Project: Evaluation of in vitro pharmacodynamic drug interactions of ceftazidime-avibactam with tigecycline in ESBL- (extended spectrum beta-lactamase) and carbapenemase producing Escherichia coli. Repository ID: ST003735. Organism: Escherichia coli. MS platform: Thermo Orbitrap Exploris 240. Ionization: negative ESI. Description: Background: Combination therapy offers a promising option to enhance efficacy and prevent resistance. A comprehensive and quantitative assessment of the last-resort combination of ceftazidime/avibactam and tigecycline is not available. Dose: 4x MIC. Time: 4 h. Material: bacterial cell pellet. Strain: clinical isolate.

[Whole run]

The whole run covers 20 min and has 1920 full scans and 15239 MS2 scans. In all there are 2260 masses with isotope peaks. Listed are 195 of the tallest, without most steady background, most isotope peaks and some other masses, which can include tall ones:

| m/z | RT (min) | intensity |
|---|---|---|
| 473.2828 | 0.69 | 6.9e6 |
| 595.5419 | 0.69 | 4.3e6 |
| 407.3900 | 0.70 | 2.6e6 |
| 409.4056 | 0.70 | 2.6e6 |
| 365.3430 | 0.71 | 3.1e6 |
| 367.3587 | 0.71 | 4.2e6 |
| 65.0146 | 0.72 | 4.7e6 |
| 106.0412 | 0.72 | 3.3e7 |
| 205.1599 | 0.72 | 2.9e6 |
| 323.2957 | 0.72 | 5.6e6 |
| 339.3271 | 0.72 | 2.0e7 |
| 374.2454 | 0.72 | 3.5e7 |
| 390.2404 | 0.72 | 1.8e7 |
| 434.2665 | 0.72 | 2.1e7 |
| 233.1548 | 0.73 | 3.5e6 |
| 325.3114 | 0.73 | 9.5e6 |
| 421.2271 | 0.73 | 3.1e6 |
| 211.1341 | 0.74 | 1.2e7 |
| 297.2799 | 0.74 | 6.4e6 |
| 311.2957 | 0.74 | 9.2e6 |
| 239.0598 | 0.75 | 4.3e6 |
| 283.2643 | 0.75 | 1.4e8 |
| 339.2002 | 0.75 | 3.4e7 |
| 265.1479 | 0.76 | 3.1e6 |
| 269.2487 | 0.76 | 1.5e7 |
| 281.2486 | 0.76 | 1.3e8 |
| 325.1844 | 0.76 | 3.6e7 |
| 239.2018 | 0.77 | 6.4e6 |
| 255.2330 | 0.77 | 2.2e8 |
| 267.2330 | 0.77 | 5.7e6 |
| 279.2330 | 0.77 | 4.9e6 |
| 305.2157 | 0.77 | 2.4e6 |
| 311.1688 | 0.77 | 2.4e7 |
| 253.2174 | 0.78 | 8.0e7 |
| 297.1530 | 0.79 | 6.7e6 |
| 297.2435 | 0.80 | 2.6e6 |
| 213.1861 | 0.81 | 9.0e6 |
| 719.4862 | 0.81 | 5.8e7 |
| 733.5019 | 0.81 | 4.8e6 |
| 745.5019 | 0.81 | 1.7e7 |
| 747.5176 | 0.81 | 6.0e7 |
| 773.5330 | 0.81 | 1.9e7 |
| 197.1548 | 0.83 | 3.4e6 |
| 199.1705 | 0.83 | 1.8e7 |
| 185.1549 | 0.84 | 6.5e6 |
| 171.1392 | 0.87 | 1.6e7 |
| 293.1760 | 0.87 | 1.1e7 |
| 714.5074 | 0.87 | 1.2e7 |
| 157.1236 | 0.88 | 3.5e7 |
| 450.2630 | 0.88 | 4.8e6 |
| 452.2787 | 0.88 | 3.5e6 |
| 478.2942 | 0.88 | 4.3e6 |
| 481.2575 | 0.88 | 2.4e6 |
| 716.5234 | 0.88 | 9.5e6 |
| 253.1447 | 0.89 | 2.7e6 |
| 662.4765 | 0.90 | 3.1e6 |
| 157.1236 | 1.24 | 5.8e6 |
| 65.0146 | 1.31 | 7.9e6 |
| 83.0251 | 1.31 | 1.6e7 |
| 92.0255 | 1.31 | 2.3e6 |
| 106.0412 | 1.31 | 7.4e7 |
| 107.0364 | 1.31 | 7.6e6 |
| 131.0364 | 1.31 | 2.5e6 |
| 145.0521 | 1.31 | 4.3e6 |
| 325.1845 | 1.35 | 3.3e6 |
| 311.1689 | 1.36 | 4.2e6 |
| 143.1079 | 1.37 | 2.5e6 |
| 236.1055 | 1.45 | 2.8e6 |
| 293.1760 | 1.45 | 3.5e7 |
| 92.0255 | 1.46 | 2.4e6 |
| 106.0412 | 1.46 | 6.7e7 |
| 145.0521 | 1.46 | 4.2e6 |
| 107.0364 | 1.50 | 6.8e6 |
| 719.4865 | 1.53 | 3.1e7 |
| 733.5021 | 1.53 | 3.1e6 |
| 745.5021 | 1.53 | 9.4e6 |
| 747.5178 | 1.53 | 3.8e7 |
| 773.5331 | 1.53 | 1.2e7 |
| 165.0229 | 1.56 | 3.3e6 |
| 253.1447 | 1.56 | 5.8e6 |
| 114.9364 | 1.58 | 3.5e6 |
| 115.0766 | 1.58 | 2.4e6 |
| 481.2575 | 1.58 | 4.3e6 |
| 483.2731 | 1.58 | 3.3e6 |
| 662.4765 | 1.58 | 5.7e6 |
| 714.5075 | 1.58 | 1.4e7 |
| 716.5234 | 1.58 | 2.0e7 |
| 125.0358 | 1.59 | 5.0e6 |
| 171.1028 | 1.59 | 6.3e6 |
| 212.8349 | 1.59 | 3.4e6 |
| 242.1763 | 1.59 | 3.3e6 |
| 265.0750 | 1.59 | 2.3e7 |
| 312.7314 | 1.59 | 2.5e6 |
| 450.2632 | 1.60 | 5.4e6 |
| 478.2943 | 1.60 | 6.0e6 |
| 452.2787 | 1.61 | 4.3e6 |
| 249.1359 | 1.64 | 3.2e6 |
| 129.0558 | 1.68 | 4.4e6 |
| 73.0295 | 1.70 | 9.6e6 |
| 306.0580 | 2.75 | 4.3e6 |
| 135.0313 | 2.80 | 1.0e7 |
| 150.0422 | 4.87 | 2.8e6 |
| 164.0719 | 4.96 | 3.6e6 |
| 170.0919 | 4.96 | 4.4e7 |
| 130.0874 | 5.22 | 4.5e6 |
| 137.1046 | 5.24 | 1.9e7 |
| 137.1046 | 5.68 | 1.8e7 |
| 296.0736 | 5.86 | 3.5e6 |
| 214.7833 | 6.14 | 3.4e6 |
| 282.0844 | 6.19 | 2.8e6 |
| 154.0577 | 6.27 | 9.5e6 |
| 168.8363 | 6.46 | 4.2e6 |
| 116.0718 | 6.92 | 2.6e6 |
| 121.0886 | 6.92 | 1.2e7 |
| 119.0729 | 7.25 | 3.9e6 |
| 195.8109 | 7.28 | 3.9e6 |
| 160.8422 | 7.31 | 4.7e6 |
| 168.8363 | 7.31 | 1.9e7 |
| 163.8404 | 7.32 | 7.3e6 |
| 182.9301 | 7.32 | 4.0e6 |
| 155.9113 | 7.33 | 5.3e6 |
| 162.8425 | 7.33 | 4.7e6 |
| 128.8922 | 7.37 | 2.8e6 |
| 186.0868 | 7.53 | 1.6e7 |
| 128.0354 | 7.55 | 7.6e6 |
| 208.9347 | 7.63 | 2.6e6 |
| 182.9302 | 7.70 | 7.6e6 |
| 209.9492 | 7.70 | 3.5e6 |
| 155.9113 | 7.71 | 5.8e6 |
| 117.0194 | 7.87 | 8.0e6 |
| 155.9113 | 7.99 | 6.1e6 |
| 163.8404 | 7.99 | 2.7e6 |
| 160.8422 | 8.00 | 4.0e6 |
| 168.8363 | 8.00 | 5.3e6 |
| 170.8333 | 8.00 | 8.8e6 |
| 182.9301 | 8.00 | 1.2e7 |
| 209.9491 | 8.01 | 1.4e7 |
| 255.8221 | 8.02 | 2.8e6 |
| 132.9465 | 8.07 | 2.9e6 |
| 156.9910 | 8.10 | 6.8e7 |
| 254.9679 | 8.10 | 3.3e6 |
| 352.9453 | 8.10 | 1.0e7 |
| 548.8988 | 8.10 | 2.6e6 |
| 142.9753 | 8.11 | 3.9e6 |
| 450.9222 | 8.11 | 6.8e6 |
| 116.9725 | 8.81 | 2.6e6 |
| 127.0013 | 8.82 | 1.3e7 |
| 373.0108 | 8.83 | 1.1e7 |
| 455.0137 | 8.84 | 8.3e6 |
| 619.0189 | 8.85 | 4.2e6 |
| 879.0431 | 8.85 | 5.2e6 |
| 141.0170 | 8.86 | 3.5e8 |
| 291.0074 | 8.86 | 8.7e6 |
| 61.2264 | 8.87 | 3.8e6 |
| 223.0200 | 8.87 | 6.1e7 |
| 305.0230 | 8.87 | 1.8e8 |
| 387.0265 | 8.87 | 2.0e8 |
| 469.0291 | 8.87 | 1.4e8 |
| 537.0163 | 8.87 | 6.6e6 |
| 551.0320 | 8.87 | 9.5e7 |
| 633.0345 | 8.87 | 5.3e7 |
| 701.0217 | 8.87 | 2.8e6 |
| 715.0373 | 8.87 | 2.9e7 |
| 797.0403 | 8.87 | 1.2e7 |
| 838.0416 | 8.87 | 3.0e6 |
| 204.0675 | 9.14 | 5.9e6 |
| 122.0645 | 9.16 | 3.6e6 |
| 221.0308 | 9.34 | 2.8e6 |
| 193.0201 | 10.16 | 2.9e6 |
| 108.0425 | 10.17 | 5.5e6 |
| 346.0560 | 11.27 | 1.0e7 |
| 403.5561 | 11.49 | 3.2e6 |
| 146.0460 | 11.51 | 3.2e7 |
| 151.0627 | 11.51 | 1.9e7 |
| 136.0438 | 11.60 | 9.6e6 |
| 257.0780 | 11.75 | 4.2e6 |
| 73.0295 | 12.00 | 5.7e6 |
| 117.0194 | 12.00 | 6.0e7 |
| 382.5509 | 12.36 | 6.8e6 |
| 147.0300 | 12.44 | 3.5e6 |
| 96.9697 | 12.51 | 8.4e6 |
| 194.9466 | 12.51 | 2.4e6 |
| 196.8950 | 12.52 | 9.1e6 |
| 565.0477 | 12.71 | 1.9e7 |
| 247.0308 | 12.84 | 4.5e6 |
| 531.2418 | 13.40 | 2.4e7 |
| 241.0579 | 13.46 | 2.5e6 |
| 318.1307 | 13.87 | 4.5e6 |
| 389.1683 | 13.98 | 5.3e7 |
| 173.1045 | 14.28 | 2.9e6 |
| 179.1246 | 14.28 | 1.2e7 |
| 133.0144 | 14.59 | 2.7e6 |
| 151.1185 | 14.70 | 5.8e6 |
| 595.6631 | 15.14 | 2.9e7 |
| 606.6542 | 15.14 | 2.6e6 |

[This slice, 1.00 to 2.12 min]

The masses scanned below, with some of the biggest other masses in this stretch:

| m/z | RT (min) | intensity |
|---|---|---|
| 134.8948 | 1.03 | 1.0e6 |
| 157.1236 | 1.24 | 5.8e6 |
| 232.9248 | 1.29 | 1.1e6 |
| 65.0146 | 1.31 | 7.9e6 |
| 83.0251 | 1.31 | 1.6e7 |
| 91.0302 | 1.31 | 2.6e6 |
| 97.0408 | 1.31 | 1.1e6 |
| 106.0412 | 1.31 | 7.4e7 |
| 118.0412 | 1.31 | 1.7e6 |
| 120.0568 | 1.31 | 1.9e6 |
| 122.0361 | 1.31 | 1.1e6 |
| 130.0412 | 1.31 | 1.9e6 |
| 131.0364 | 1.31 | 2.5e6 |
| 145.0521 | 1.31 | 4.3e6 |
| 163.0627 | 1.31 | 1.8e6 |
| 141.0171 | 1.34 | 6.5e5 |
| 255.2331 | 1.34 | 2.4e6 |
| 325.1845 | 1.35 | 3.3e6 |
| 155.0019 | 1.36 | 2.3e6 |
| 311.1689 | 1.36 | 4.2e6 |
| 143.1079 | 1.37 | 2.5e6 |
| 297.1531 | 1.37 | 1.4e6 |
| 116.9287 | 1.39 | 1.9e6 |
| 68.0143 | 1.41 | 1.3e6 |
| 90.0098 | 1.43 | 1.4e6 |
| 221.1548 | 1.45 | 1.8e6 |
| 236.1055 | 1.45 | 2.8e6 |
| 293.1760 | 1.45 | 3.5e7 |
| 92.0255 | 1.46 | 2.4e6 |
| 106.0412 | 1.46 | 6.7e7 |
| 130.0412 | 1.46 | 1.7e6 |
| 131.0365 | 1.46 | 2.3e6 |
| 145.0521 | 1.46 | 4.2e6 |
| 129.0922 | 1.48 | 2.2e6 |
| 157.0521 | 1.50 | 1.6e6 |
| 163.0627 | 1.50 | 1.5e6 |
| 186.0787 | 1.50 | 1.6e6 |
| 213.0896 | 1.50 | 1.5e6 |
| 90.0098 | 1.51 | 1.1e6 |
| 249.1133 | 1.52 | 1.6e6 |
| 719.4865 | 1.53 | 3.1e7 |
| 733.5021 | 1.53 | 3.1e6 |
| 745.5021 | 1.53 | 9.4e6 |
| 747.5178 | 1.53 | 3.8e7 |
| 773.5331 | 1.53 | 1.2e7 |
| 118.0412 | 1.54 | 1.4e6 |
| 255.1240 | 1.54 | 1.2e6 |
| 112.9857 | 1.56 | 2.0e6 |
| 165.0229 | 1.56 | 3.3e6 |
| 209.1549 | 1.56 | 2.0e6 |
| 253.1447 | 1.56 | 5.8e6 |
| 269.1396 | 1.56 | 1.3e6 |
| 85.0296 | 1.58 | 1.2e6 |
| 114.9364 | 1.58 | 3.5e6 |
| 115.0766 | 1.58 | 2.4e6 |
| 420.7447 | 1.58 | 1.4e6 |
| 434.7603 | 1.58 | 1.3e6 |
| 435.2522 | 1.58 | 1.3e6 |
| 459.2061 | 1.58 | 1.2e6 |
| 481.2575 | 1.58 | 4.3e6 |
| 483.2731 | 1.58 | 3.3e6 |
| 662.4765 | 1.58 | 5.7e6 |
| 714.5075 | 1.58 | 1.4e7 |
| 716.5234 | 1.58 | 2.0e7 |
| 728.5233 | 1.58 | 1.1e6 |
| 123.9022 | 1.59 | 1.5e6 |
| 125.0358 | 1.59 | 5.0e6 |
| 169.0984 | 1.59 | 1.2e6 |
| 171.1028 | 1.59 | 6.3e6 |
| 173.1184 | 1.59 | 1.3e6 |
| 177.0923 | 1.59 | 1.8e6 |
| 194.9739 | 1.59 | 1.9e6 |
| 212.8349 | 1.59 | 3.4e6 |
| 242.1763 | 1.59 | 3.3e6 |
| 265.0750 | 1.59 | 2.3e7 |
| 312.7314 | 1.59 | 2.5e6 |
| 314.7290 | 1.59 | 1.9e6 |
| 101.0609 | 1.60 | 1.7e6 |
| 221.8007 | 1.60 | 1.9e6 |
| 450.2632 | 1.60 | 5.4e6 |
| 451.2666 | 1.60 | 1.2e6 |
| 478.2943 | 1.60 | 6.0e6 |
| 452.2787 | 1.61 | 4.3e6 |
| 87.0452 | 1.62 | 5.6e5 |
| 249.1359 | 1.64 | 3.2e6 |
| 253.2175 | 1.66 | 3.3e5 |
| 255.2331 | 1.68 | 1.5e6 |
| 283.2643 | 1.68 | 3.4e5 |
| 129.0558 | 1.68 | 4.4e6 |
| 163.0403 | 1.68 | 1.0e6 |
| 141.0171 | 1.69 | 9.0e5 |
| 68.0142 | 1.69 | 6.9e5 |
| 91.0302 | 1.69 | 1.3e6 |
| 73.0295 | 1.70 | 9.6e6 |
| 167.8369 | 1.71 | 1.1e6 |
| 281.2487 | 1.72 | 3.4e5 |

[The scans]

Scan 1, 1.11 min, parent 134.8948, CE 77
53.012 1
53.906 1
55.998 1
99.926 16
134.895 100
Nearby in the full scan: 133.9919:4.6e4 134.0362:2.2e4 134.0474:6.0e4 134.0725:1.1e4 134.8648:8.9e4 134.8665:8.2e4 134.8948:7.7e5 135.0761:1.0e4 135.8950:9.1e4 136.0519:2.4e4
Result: Likely inorganic or metal-containing ion. (p = 0.65)

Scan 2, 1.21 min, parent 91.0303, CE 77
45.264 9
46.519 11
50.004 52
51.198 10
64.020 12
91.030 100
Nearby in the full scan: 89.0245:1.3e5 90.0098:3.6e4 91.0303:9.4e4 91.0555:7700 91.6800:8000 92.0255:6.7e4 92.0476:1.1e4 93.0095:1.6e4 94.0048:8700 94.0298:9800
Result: Ion C5H3N2-, likely [M-H]- of C5H4N2; structure open. (p = 0.98).
Annotated peaks:
- 91.030 = C5H3N2- (precursor)
- 64.020 = C4H2N-
- 50.004 = C3N-
Structure candidates for C5H4N2 [M-H]-, most likely first:
- Pyrrole-2-carbonitrile, N#Cc1ccc[nH]1, p=0.11
- 1H-pyrrole-3-carbonitrile, N#Cc1cc[nH]c1, p=0.07
- pent-2-enedinitrile, N#CC=CCC#N, p=0.03
- none of these, p=0.79

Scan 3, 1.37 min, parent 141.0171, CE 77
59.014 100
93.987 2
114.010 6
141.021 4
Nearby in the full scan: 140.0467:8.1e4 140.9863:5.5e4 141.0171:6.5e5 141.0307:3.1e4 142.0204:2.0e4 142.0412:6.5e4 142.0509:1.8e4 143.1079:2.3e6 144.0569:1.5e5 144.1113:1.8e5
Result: Tentative composition C4H4F3O2-. (p = 0.54).
Annotated peaks:
- 59.014 = C2H3O2-
Structure candidates for C4H5F3O2 [M-H]-, most likely first:
- CCOC(=O)C(F)(F)F, p=0.25
- none of these, p=0.75

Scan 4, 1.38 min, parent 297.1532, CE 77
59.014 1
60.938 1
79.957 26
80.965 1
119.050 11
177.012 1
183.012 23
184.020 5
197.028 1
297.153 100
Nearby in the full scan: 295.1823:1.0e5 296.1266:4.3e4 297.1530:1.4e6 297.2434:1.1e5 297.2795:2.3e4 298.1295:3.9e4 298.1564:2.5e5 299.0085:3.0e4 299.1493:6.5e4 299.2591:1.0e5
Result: Tentatively 4-decan-3-ylbenzenesulfonic acid, CCCCCCCC(CC)c1ccc(S(=O)(=O)O)cc1 or a related isomer (C16H26O3S, [M-H]-). (p = 0.51). Class: Benzene and substituted derivatives.
Annotated peaks:
- 297.153 = C16H25O3S- (precursor)
- 197.028 = C9H9O3S-
- 184.020 = C8H8O3S-•
- 183.012 = C8H7O3S-
- 119.050 = C8H7O-
Structure candidates for C16H26O3S [M-H]-, most likely first:
- 4-decan-3-ylbenzenesulfonic acid, CCCCCCCC(CC)c1ccc(S(=O)(=O)O)cc1, p=0.26
- 4-decan-5-ylbenzenesulfonic acid, CCCCCC(CCCC)c1ccc(S(=O)(=O)O)cc1, p=0.13
- C10-LAS, CCCCCCC(CCC)c1ccc(S(=O)(=O)O)cc1, p=0.10
- 4-decan-2-ylbenzenesulfonic acid, CCCCCCCCC(C)c1ccc(S(=O)(=O)O)cc1, p=0.09
- none of these, p=0.42

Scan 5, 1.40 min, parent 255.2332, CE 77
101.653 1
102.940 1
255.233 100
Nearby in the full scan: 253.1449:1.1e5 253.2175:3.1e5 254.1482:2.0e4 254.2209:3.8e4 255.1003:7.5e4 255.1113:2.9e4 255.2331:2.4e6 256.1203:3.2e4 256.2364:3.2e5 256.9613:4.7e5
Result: Composition C16H31O2-; not identified further. A better scan would help confirm this.

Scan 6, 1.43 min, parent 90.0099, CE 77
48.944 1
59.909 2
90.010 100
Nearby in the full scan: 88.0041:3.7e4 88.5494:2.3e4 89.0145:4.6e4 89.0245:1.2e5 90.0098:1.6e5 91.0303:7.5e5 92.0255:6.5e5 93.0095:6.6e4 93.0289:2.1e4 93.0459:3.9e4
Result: Tentative composition C4N3-. A better scan would help confirm this.

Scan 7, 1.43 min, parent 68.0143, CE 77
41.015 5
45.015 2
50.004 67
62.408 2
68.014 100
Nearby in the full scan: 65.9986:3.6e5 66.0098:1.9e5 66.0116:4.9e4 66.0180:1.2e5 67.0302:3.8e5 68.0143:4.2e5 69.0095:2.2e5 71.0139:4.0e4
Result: Ion C3H2NO-, likely [M-H]- of C3H3NO; structure open. (p = 0.90).
Annotated peaks:
- 68.014 = C3H2NO- (precursor)
- 50.004 = C3N-
Structure candidates for C3H3NO [M-H]-, most likely first:
- 2-aminocycloprop-2-en-1-one, Nc1cc1=O, p=0.07
- Propiolamide, C#CC(N)=O, p=0.06
- 2-hydroxyprop-2-enenitrile, C=C(O)C#N, p=0.04
- none of these, p=0.83

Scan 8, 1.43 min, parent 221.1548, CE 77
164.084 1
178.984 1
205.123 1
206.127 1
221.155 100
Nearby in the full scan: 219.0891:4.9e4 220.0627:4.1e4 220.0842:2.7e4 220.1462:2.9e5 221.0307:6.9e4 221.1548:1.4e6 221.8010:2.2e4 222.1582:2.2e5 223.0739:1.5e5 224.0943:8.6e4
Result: Composition C14H21O2-; not identified further. Possibly formed in the source.

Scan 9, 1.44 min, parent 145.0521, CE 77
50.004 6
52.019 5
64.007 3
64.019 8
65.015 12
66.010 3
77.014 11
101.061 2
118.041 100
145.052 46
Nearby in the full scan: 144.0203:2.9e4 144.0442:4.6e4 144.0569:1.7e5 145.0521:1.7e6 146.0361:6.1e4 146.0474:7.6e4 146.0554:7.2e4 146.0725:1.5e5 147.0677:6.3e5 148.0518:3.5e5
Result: Composition C7H5N4-; not identified further. A better scan would help confirm this. (p = 0.98).
Annotated peaks:
- 145.052 = C7H5N4- (precursor)
- 118.041 = C6H4N3-
- 77.014 = C4HN2-
- 65.015 = C3HN2-
- 64.019 = C4H2N-
- 52.019 = C3H2N-
- 50.004 = C3N-

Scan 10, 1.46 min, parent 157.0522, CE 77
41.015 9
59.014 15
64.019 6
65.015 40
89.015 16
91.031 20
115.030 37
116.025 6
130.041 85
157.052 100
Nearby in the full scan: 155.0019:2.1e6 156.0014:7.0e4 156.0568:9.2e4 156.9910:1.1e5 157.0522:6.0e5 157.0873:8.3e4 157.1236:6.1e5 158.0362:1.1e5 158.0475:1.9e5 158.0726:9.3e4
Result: Tentative composition C8H5N4-. (p = 0.86) The spectrum may be mixed.
Annotated peaks:
- 157.052 = C8H5N4- (precursor)
- 130.041 = C7H4N3-
- 91.031 = C5H3N2-
- 65.015 = C3HN2-
- 64.019 = C4H2N-

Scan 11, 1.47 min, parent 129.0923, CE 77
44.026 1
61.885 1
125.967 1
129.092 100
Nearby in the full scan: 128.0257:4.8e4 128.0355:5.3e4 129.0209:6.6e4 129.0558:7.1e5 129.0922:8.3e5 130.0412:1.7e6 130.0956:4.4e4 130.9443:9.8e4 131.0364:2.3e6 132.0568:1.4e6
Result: Composition C7H13O2-; not identified further. The spectrum may be mixed.

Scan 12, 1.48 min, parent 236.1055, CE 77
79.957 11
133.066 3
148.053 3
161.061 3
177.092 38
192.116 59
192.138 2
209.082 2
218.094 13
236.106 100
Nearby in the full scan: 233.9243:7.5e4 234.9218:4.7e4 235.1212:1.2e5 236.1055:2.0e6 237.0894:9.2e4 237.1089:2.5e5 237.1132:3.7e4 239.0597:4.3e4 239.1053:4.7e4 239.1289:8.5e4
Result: Losses from the precursor: H2O to 218.094, CO2 to 192.116. Ranked ion formulas (unconfirmed): C9H19NO4P-, score 0.10. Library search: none.

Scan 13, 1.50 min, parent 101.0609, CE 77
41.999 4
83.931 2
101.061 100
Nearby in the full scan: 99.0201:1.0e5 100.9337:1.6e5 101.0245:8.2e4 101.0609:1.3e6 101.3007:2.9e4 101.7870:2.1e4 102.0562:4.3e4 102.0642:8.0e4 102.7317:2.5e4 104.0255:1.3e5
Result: Tentative composition C5H9O2-.

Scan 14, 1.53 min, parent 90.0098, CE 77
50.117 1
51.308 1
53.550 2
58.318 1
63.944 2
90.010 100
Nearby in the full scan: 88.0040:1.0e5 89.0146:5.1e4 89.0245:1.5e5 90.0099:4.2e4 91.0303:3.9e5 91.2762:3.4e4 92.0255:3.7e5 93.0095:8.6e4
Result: Tentative composition C4N3-. A better scan would help confirm this.

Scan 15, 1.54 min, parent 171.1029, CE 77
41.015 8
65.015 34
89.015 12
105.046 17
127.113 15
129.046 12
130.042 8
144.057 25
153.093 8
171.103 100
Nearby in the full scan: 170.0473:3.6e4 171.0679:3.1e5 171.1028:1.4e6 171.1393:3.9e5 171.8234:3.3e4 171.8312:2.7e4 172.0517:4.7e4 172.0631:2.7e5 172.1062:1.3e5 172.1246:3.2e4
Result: Tentative composition C9H15O3-.

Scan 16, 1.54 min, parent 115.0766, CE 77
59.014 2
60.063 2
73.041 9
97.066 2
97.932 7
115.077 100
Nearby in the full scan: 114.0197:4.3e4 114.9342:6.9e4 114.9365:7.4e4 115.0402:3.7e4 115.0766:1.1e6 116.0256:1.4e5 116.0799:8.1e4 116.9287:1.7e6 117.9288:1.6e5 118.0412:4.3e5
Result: Ion C6H11O2-, likely [M-H]- of C6H12O2; structure open.

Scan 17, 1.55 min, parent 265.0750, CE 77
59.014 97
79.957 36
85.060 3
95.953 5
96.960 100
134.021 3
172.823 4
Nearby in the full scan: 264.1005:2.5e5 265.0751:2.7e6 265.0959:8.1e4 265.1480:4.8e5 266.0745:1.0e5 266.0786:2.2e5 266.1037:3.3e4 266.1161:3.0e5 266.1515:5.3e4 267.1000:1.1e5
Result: Tentative composition C10H17O6S-. (p = 0.72).
Annotated peaks:
- 96.960 = HO4S-
- 59.014 = C2H3O2-

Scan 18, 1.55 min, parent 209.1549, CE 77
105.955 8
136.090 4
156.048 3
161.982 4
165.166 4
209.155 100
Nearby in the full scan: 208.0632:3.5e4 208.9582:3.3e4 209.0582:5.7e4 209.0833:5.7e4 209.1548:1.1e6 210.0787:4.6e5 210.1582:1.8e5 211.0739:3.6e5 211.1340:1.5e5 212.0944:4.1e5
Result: Tentative composition C13H21O2-. Possibly formed in the source.

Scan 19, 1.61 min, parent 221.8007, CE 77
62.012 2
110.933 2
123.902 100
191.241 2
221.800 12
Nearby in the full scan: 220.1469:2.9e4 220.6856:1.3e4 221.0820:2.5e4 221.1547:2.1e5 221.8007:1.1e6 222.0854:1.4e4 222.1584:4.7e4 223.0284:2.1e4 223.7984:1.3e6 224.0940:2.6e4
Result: Likely inorganic or metal-containing ion. (p = 0.65)

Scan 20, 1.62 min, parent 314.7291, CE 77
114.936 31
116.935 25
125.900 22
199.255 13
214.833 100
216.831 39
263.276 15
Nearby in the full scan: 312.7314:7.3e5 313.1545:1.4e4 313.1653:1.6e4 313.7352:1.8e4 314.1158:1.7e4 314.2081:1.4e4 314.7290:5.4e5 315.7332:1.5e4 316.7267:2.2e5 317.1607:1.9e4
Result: Likely inorganic or metal-containing ion. (p = 0.80)

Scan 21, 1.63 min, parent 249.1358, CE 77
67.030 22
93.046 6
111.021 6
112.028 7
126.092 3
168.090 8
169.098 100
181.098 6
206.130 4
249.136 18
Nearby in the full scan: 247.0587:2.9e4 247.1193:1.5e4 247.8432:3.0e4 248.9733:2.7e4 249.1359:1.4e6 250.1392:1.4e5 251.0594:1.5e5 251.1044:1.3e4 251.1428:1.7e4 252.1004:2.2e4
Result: Tentatively Cyclo(histidyl-leucyl), CC(C)CC1NC(=O)C(Cc2cnc[nH]2)NC1=O or a related isomer (C12H18N4O2, [M-H]-). (p = 0.67). Class: Carboxylic acids and derivatives.
Annotated peaks:
- 249.136 = C12H17N4O2- (precursor)
- 206.130 = C11H16N3O-
- 181.098 = C9H13N2O2-
- 169.098 = C8H13N2O2-
- 111.021 = C4H3N2O2-
- 93.046 = C5H5N2-
- 67.030 = C3H3N2-

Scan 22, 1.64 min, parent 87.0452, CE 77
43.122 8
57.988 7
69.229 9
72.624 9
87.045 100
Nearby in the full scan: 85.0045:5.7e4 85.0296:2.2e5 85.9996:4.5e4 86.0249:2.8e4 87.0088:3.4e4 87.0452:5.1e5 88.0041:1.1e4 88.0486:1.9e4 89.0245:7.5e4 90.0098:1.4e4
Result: Tentative composition C4H7O2-. A better scan would help confirm this.

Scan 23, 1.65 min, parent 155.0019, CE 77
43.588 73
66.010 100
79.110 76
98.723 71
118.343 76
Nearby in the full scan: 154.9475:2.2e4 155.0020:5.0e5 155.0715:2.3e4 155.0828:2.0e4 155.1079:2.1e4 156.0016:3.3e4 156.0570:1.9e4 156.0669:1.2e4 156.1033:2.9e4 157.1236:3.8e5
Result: Tentative composition C3H7O5S-. A better scan would help confirm this. Much of the strong signal is not assigned to this ion.

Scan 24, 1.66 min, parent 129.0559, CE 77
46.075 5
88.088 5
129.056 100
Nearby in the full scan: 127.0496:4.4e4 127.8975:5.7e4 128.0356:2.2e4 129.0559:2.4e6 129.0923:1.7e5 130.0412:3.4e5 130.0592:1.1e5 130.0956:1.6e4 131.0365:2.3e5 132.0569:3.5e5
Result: Composition C6H9O3-; not identified further. A better scan would help confirm this.

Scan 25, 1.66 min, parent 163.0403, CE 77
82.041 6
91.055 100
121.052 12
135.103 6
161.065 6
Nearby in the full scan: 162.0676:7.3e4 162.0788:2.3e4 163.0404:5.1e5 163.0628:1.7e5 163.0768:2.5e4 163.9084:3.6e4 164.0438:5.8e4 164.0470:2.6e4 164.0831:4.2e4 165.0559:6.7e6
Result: [M-H]- of C9H8O3; best candidate, uncertain: Phenylpyruvic acid, O=C(O)C(=O)Cc1ccccc1. (p = 0.58). Class: Benzene and substituted derivatives.
Annotated peaks:
- 91.055 = C7H7-
Structure candidates for C9H8O3 [M-H]-, most likely first:
- Phenylpyruvic acid, O=C(O)C(=O)Cc1ccccc1, p=0.58
- 3-hydroxy-7-methyl-3H-2-benzofuran-1-one, Cc1cccc2c1C(=O)OC2O, p=0.03
- none of these, p=0.39

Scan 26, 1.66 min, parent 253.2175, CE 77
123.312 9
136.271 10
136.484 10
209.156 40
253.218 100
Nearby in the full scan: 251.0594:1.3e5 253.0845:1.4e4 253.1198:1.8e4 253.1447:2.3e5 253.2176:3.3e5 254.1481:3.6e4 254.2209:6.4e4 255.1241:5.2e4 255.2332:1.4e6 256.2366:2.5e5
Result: Ion C16H29O2-, likely [M-H]- of C16H30O2; structure open. A better scan would help confirm this. (p = 0.73).
Annotated peaks:
- 253.218 = C16H29O2- (precursor)
- 209.156 = C13H21O2-

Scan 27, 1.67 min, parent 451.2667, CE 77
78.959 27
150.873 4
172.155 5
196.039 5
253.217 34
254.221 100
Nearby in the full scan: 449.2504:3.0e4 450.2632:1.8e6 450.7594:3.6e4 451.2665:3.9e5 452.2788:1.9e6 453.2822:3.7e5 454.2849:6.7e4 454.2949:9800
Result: Composition C21H41NO7P-; not identified further. The selected precursor is its M+1 isotope peak.

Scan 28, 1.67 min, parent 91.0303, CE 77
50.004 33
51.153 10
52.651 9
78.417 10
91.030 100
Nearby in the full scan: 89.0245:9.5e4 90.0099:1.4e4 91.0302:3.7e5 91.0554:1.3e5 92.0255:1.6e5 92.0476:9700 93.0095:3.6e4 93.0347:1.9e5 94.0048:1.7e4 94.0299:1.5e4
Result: Ion C5H3N2-, likely [M-H]- of C5H4N2; structure open. A better scan would help confirm this. (p = 0.86).
Annotated peaks:
- 91.030 = C5H3N2- (precursor)
- 50.004 = C3N-
Structure candidates for C5H4N2 [M-H]-, most likely first:
- Pyrrole-2-carbonitrile, N#Cc1ccc[nH]1, p=0.39
- 1H-pyrrole-3-carbonitrile, N#Cc1cc[nH]c1, p=0.09
- none of these, p=0.52

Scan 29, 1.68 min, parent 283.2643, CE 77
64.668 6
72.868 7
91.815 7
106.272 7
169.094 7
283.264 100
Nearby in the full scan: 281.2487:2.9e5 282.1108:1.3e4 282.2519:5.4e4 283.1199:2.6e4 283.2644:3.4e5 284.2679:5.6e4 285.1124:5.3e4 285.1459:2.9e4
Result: Composition C18H35O2-; not identified further. A better scan would help confirm this.

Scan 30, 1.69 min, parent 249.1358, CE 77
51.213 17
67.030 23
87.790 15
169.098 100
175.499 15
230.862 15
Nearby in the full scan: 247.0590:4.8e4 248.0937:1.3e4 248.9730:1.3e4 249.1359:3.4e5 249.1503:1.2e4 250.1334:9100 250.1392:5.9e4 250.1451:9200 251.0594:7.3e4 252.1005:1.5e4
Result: Ion C12H17N4O2-, likely [M-H]- of C12H18N4O2; structure open. (p = 0.71).
Annotated peaks:
- 169.098 = C8H13N2O2-
- 67.030 = C3H3N2-
Structure candidates for C12H18N4O2 [M-H]-, most likely first:
- Cyclo(histidyl-leucyl), CC(C)CC1NC(=O)C(Cc2cnc[nH]2)NC1=O, p=0.43
- none of these, p=0.57

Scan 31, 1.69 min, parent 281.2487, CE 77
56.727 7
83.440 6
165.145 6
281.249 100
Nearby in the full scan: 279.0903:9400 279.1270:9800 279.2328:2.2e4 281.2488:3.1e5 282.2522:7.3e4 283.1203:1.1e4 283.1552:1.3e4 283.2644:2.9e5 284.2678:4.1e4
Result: Composition C18H33O2-; not identified further. A better scan would help confirm this.

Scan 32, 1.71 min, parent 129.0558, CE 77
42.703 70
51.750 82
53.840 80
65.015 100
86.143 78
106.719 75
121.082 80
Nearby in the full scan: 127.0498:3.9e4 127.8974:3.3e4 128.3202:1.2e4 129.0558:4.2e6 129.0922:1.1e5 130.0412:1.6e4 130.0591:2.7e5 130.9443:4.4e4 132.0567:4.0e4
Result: Composition C6H9O3-; not identified further. A better scan would help confirm this. Much of the strong signal is not assigned to this ion.

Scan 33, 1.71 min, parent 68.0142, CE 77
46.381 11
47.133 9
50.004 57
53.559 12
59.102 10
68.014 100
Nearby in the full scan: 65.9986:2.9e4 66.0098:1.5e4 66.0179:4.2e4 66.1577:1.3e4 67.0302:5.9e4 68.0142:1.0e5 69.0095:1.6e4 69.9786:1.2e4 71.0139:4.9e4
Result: Ion C3H2NO-, likely [M-H]- of C3H3NO; structure open. A better scan would help confirm this. (p = 0.83).
Annotated peaks:
- 68.014 = C3H2NO- (precursor)
- 50.004 = C3N-
Structure candidates for C3H3NO [M-H]-, most likely first:
- 2-aminocycloprop-2-en-1-one, Nc1cc1=O, p=0.13
- Propiolamide, C#CC(N)=O, p=0.07
- 2-hydroxyprop-2-enenitrile, C=C(O)C#N, p=0.04
- none of these, p=0.76

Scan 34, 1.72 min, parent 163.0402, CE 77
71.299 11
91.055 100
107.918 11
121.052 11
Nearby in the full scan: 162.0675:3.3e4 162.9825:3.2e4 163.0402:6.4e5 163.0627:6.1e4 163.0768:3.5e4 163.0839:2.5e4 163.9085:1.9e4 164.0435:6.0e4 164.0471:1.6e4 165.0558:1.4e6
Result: Ion C9H7O3-, likely [M-H]- of C9H8O3; structure open. (p = 0.90).
Annotated peaks:
- 91.055 = C7H7-
Structure candidates for C9H8O3 [M-H]-, most likely first:
- Phenylpyruvic acid, O=C(O)C(=O)Cc1ccccc1, p=0.36
- none of these, p=0.64

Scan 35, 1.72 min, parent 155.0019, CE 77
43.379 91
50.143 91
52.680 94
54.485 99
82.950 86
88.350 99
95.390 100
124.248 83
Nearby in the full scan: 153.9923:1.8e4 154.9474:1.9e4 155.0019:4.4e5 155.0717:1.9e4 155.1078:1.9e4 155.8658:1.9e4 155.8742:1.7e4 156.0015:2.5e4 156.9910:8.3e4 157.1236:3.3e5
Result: Tentative composition C3H7O5S-. A better scan would help confirm this. Much of the strong signal is not assigned to this ion.

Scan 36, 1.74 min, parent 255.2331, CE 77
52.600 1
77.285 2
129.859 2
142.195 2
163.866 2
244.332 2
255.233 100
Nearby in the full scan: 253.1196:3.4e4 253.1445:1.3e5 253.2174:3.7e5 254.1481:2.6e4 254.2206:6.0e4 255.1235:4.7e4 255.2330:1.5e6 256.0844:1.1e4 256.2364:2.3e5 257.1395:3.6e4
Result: Composition C16H31O2-; not identified further. A better scan would help confirm this.

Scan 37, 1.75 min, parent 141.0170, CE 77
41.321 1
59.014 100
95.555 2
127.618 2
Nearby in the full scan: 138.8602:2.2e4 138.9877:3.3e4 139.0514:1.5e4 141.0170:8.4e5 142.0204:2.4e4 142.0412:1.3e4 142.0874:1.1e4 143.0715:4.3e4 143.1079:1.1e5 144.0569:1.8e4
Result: Composition C4H6NaO4-; not identified further. This ion alone may not settle the call. (p = 0.90).
Annotated peaks:
- 59.014 = C2H3O2-

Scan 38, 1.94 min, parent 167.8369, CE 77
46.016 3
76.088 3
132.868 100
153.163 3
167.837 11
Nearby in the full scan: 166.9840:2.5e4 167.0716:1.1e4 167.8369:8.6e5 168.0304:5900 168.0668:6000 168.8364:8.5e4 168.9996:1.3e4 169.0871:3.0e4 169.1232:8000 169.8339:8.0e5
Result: Likely inorganic or metal-containing ion. (p = 0.65)

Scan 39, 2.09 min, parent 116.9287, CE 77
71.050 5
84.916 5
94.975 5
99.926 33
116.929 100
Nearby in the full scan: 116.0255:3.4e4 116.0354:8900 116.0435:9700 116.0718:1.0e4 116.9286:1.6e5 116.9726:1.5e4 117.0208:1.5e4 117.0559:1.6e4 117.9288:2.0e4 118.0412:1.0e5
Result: Likely inorganic or metal-containing ion. (p = 0.65)

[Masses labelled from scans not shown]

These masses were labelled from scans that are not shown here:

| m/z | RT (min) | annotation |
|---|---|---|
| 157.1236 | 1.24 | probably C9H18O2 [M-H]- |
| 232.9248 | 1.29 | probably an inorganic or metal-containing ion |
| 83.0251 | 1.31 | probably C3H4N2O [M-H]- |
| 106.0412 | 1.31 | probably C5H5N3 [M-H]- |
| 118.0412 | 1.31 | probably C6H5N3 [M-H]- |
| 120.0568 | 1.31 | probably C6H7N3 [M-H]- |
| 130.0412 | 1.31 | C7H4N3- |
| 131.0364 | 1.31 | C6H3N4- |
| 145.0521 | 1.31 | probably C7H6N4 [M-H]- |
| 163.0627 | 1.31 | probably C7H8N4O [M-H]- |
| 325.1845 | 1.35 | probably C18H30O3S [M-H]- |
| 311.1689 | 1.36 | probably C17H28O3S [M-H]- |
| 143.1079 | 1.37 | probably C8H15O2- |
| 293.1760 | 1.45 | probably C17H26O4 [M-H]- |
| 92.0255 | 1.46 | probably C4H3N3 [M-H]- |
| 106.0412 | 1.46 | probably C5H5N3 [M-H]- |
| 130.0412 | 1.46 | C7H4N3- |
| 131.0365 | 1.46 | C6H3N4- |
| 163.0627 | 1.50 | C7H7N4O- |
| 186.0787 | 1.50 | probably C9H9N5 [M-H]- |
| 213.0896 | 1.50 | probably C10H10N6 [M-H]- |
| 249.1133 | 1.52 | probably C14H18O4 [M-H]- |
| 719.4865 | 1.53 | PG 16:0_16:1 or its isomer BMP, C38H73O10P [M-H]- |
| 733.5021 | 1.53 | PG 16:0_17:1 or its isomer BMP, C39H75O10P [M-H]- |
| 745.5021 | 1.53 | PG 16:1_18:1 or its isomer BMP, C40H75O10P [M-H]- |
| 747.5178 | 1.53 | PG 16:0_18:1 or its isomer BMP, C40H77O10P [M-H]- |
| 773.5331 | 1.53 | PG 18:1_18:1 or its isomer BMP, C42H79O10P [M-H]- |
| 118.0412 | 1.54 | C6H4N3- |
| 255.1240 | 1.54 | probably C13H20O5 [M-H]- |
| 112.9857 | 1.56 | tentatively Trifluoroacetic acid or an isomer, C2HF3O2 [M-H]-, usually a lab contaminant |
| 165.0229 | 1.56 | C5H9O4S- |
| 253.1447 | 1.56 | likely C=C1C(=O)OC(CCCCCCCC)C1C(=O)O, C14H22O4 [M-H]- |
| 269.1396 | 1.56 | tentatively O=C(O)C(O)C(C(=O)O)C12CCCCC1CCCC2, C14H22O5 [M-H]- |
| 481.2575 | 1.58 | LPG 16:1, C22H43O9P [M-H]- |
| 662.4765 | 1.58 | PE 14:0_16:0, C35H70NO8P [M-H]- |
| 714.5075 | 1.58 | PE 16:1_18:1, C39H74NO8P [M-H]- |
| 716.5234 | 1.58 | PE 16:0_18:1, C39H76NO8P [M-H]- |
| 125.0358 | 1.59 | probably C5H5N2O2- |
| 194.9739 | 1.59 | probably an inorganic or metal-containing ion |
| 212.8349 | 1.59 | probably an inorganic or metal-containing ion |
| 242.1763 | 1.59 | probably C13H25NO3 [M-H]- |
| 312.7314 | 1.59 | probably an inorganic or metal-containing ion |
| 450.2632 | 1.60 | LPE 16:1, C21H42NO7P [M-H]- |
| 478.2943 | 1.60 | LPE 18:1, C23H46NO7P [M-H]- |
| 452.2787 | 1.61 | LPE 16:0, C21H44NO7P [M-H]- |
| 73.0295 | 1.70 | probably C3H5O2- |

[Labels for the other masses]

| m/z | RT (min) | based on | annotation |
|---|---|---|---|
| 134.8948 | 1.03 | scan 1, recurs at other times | probably an inorganic or metal-containing ion (perhaps background, or a peak's tail) |
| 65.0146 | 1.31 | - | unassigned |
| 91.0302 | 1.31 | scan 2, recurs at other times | probably C5H4N2 [M-H]- (perhaps background, or a peak's tail) |
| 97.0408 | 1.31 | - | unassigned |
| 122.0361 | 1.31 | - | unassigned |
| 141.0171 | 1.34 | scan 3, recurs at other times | tentatively C4H4F3O2- (perhaps background, or a peak's tail) |
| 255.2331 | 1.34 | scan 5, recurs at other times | probably C16H31O2- (perhaps background, or a peak's tail) |
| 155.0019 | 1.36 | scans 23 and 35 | tentatively C3H7O5S- (the spectrum may be mixed) |
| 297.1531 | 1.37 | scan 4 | tentatively 4-decan-3-ylbenzenesulfonic acid or an isomer, C16H26O3S [M-H]-, usually a lab contaminant |
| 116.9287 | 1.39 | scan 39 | probably an inorganic or metal-containing ion |
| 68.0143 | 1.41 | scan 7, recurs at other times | probably C3H3NO [M-H]- (perhaps background, or a peak's tail) |
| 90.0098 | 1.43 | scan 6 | tentatively C4N3- |
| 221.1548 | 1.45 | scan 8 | probably C14H21O2- |
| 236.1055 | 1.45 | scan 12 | unassigned |
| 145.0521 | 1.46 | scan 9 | probably C7H5N4- |
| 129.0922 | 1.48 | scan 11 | probably C7H13O2- (the spectrum may be mixed) |
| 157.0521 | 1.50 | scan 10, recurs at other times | tentatively C8H5N4- (the spectrum may be mixed) (perhaps background, or a peak's tail) |
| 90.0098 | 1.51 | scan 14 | tentatively C4N3- |
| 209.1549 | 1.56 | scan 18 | tentatively C13H21O2- |
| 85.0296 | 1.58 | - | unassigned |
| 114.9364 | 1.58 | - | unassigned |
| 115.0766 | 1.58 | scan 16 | probably C6H12O2 [M-H]- |
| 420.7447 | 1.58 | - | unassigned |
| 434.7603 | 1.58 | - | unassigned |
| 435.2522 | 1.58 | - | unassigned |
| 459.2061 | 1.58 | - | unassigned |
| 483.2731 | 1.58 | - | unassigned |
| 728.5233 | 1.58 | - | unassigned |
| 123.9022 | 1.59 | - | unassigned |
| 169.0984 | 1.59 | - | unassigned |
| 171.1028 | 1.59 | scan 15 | tentatively C9H15O3- |
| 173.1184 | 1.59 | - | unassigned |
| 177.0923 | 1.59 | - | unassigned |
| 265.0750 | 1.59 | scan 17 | tentatively C10H17O6S- |
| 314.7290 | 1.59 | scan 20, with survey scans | probably an isotope peak of 312.7314 |
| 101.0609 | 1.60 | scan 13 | tentatively C5H9O2- |
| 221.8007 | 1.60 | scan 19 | probably an inorganic or metal-containing ion |
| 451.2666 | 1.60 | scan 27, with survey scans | probably an isotope peak of 450.2632 |
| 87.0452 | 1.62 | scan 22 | tentatively C4H7O2- |
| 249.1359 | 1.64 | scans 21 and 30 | tentatively Cyclo(histidyl-leucyl) or an isomer, C12H18N4O2 [M-H]- |
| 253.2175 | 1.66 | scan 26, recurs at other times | probably C16H30O2 [M-H]- (perhaps background, or a peak's tail) |
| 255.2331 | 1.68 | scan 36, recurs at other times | probably C16H31O2- (perhaps background, or a peak's tail) |
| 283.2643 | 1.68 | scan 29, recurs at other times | probably C18H35O2- (perhaps background, or a peak's tail) |
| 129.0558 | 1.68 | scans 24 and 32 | probably C6H9O3- |
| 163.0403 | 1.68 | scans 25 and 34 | tentatively Phenylpyruvic acid, C9H8O3 [M-H]- |
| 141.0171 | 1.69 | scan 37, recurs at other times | probably C4H6NaO4- (perhaps background, or a peak's tail) |
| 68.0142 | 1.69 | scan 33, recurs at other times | probably C3H3NO [M-H]- (perhaps background, or a peak's tail) |
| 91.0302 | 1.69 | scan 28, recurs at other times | probably C5H4N2 [M-H]- (perhaps background, or a peak's tail) |
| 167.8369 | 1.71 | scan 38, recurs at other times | probably an inorganic or metal-containing ion (perhaps background, or a peak's tail) |
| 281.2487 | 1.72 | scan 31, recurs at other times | probably C18H33O2- (perhaps background, or a peak's tail) |